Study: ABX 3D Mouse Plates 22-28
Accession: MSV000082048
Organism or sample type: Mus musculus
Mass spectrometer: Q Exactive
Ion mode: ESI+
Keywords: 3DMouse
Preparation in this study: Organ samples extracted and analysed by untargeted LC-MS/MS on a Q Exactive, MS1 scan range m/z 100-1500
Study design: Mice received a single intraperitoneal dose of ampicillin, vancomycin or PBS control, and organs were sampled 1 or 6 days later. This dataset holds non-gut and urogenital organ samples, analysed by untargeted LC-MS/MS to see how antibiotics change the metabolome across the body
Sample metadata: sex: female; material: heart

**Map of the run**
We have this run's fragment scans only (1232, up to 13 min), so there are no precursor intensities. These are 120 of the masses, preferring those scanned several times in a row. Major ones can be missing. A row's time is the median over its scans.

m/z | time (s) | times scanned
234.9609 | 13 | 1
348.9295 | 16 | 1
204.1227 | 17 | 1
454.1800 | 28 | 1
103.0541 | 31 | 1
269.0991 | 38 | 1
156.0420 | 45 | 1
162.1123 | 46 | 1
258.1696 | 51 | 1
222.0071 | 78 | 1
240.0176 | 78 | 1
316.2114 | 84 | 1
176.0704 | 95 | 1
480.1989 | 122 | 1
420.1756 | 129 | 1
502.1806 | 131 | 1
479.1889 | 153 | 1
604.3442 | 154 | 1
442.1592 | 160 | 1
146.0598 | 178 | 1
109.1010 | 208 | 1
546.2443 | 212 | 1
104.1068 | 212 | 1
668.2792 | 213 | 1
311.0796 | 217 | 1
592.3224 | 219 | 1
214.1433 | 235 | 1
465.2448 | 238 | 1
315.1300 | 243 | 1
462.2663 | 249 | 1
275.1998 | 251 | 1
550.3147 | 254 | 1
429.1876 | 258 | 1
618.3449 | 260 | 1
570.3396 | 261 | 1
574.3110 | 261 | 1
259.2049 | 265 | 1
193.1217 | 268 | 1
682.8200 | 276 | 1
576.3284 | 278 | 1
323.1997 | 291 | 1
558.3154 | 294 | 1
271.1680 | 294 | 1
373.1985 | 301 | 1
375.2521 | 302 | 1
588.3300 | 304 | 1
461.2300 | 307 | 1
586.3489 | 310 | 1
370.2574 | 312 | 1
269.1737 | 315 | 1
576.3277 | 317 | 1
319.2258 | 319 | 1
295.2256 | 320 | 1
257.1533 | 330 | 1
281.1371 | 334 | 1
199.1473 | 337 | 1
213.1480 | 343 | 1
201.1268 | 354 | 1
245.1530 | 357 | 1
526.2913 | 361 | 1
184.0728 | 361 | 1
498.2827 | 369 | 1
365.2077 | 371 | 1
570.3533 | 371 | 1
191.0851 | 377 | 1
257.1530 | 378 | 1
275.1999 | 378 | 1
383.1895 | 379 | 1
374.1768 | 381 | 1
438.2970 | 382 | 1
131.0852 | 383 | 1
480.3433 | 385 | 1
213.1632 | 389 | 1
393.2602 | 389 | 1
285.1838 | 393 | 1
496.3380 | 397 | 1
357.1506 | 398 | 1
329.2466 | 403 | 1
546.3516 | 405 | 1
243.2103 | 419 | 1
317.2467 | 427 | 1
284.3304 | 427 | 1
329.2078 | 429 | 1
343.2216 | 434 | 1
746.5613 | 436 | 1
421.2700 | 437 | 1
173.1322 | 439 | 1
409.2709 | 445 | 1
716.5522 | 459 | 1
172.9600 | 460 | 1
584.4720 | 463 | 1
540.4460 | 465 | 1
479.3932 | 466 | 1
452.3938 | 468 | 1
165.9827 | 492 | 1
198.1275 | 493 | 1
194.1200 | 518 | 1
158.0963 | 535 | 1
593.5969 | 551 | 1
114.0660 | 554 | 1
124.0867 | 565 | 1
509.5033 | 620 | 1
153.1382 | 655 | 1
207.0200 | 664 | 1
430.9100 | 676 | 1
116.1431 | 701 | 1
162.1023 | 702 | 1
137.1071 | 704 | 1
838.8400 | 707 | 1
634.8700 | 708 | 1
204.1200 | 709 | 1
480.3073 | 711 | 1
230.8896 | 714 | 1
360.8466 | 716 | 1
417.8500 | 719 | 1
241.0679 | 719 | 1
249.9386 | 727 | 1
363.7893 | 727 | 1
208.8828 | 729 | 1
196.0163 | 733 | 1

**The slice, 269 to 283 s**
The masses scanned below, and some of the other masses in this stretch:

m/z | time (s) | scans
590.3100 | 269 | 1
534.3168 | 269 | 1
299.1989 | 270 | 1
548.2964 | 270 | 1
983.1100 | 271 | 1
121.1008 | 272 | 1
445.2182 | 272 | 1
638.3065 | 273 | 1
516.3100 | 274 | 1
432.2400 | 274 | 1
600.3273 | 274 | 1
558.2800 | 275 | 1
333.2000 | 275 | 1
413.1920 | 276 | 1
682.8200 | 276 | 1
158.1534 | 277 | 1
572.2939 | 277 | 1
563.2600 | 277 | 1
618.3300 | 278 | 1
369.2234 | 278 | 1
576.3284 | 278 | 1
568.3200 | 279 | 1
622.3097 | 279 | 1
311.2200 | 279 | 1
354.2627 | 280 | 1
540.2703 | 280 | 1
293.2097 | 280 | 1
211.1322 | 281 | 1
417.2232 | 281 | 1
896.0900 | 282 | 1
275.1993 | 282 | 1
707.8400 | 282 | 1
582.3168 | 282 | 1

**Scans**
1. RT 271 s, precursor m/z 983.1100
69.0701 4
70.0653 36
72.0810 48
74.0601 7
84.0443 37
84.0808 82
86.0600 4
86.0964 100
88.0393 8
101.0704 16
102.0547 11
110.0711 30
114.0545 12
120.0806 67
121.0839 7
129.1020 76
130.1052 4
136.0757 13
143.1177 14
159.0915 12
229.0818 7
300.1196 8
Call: By mass alone: 129.1020 C6H13N2O+, 120.0806 C8H10N+, 86.0964 C5H12N+, 84.0808 C5H10N+, 72.0810 C4H10N+. Commonly read as 120.0806 (phenylalanine immonium), 86.0964 (leucine or isoleucine immonium), 84.0808 (lysine or pipecolate immonium), though other structures fit. No formula scored well. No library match.

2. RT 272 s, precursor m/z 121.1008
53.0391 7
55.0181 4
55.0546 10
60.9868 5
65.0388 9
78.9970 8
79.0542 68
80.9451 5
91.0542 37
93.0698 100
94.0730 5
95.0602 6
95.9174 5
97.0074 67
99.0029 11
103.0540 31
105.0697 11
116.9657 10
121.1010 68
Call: Assigned ions: 105.0697 C8H9+, 93.0698 C7H9+, 91.0542 C7H7+, 79.0542 C6H7+, 65.0388 C5H5+, 55.0546 C4H7+. Ion formula C9H13+; adduct and structure open.

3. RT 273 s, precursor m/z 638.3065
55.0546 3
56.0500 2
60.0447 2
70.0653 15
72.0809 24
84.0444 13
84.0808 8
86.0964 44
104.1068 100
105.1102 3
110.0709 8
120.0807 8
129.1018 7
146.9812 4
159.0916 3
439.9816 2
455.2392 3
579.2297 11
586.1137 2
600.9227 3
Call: By mass alone: 104.1068 C5H14NO+, 86.0964 C5H12N+, 84.0444 C4H6NO+, 72.0809 C4H10N+, 70.0653 C4H8N+. Commonly read as 104.1068 (choline), 86.0964 (leucine or isoleucine immonium), though other structures fit. No formula scored well. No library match.

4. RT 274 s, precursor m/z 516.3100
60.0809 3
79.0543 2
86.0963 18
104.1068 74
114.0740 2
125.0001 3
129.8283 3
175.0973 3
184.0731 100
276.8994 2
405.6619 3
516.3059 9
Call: Fragments: 184.0731 C5H15NO4P+, 104.1068 C5H14NO+, 86.0963 C5H12N+. Ion C26H47NO7P+, likely [M+H]+ of C26H46NO7P; structure open. Class: Glycerophospholipids.

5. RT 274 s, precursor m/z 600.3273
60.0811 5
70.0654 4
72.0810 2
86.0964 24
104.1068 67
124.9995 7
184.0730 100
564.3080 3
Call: Fragment formulas: 184.0730 C5H15NO4P+, 104.1068 C5H14NO+. Ion C30H51NO9P+, likely [M+H]+ of C30H50NO9P; structure open. Class: Glycerophospholipids.

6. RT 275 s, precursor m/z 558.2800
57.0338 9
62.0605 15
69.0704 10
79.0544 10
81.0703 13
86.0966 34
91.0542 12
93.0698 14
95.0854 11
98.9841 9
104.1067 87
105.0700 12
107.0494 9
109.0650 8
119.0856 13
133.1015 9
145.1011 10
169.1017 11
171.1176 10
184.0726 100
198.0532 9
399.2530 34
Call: By mass alone: 119.0856 C9H11+, 104.1067 C5H14NO+, 93.0698 C7H9+, 86.0966 C5H12N+, 62.0605 C2H8NO+. Commonly read as 104.1067 (choline), though other structures fit. Tentative formulas, best first: C27H45NO9P+ 0.28. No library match.

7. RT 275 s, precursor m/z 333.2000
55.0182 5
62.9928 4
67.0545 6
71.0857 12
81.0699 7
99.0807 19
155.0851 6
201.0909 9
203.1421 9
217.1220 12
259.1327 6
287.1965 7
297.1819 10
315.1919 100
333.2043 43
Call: Tentative formulas, best first: C15H29N2O6+ 0.86. If right, neutral C15H28N2O6, [M+H]+. Assuming C15H29N2O6+: assigned ions: 315.1919 C15H27N2O5+, 217.1220 C14H17O2+, 203.1421 C14H19O+, 201.0909 C13H13O2+, 99.0807 C6H11O+, 71.0857 C5H11+. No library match.

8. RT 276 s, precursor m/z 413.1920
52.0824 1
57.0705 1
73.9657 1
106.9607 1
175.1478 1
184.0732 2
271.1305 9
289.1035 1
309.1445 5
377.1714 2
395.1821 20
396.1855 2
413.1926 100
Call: Mass differences fit H2O to 395.1821. Fragment formulas: 395.1821 C22H28NaO5+, 271.1305 C15H20NaO3+. Tentative composition C22H30NaO6+.

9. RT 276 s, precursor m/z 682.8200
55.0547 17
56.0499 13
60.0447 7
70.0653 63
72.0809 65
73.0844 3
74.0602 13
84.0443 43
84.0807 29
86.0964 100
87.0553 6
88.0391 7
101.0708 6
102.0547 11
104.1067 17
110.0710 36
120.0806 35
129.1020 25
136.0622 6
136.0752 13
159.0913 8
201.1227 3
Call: By mass alone: 110.0710 C5H8N3+, 86.0964 C5H12N+, 84.0443 C4H6NO+, 72.0809 C4H10N+, 70.0653 C4H8N+. Commonly read as 110.0710 (histidine immonium), 86.0964 (leucine or isoleucine immonium), 84.0443 (glutamate or glutamine fragment), though other structures fit. No formula scored well. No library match.

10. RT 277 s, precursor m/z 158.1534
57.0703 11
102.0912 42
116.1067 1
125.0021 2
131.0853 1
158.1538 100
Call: Ion C9H20NO+, likely [M+H]+ of C9H19NO; structure open.

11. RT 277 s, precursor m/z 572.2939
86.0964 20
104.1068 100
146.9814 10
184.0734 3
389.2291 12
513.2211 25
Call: Mass differences fit C3H9N to 513.2211. Fragments: 513.2211 C23H39NaO9P+, 104.1068 C5H14NO+. Tentative composition C26H48NNaO9P+.

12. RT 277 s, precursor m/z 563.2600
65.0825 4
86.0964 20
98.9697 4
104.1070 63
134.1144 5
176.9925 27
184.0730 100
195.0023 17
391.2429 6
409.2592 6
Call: By mass alone: 104.1070 C5H14NO+, 86.0964 C5H12N+. Commonly read as 104.1070 (choline), though other structures fit. No formula scored well. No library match.

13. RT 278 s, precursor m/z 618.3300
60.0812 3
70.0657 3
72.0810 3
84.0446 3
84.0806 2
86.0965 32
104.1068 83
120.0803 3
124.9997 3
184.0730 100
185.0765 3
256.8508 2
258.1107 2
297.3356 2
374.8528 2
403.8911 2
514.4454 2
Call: By mass alone: 104.1068 C5H14NO+, 86.0965 C5H12N+. Commonly read as 104.1068 (choline), though other structures fit. No formula scored well. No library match.

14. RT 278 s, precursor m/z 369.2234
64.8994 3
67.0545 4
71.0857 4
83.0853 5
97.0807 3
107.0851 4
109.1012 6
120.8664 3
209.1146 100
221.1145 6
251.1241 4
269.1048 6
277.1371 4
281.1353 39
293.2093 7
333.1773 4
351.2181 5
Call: By mass alone: 109.1012 C8H13+, 83.0853 C6H11+. Tentative formulas, best first: C18H34NaO6+ 0.20. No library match.

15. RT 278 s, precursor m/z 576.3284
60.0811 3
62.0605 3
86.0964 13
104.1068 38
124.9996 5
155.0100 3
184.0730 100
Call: Peaks explained: 184.0730 C5H15NO4P+, 124.9996 C2H6O4P+, 104.1068 C5H14NO+, 86.0964 C5H12N+. Ion C28H51NO9P+, likely [M+H]+ of C28H50NO9P; structure open. Class: Glycerophospholipids.

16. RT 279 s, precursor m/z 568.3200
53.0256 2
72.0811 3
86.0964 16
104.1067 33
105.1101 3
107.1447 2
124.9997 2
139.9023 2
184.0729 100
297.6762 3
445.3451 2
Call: Peaks explained: 184.0729 C5H15NO4P+, 104.1067 C5H14NO+, 86.0964 C5H12N+. Tentatively the lipid PC 18:1;O2 (C26H50NO10P, [M+H]+).

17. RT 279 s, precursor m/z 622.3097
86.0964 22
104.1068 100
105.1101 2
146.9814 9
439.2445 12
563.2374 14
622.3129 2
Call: Elutes with scan 5, and together they fit one molecule, C30H50NO9P, as [M+H]+ there and [M+Na]+ here. Mass differences fit C3H9N to 563.2374. Peaks explained: 563.2374 C27H41NaO9P+, 146.9814 C2H5NaO4P+, 104.1068 C5H14NO+, 86.0964 C5H12N+. Tentatively the lipid PC 22:5;O (C30H50NO9P, [M+Na]+).

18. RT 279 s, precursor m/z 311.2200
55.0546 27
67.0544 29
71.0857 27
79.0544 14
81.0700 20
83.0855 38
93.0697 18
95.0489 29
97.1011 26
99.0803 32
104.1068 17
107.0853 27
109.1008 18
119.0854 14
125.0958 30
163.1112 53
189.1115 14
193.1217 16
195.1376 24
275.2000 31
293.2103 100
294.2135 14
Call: Fragments: 293.2103 C18H29O3+, 163.1112 C11H15O+. Ion formula C18H31O4+; adduct and structure open.

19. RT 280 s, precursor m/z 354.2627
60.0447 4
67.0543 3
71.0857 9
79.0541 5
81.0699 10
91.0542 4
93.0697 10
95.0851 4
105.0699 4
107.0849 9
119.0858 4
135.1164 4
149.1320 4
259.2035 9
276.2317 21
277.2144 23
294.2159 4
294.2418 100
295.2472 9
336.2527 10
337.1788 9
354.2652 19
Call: Ion formula C20H36NO4+; adduct and structure open.

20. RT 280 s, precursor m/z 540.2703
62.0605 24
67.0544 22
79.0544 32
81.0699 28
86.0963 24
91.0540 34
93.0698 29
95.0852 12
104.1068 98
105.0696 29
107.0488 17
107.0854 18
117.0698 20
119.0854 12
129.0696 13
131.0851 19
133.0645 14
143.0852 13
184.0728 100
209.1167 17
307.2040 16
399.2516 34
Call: Mass differences fit C2H8NO4P to 399.2516. Tentative formulas, best first: C27H43NO8P+ 0.80; C29H38N3O7+ 0.08. If right, neutral C27H42NO8P, [M+H]+. Assuming C27H43NO8P+: fragments: 184.0728 C5H15NO4P+, 104.1068 C5H14NO+, 91.0540 C7H7+, 79.0544 C6H7+. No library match.

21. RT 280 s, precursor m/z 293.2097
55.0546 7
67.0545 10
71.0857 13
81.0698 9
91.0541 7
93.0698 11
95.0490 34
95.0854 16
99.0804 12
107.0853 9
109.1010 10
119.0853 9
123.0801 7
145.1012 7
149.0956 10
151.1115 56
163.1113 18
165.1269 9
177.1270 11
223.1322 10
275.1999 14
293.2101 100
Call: Assigned product ions: 163.1113 C11H15O+, 151.1115 C10H15O+, 95.0490 C6H7O+. Ion formula C18H29O3+; adduct and structure open.

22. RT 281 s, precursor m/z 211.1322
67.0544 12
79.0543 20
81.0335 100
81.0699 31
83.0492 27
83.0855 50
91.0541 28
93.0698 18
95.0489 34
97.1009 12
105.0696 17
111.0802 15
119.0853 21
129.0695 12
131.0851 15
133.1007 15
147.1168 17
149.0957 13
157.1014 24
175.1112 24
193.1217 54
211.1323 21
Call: Assigned product ions: 193.1217 C12H17O2+, 95.0489 C6H7O+, 91.0541 C7H7+, 83.0855 C6H11+, 81.0699 C6H9+, 81.0335 C5H5O+. Ion formula C12H19O3+; adduct and structure open.

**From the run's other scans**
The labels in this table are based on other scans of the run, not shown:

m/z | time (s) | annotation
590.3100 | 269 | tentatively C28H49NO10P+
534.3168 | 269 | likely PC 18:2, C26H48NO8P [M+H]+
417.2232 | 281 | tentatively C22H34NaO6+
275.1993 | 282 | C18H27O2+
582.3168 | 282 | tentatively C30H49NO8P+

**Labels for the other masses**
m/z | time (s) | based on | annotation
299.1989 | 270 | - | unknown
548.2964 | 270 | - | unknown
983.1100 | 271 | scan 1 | unknown
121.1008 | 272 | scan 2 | C9H13+
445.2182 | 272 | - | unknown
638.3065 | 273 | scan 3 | unknown
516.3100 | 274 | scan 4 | probably C26H46NO7P [M+H]+
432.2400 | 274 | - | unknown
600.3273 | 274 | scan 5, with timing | probably [M+H]+ of the molecule that gives 622.3097 (tentatively PC 22:5;O)
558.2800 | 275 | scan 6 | unknown
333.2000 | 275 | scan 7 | unknown
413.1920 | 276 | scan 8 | tentatively C22H30NaO6+
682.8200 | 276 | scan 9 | unknown
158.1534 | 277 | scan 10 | probably C9H19NO [M+H]+
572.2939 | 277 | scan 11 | tentatively C26H48NNaO9P+
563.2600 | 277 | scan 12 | unknown
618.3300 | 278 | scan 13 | unknown
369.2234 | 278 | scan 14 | unknown
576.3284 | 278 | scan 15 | probably C28H50NO9P [M+H]+
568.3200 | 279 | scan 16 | tentatively PC 18:1;O2, C26H50NO10P [M+H]+
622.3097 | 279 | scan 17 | tentatively PC 22:5;O, C30H50NO9P [M+Na]+
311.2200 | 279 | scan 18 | C18H31O4+
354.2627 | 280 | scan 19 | C20H36NO4+
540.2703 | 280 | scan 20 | unknown
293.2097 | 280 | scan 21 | C18H29O3+
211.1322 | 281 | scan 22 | C12H19O3+
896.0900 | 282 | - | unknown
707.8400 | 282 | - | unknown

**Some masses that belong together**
- At 279 s, 2 masses probably come from one molecule, tentatively PC 22:5;O (C30H50NO9P): 622.3097 [M+Na]+ and 600.3273 [M+H]+.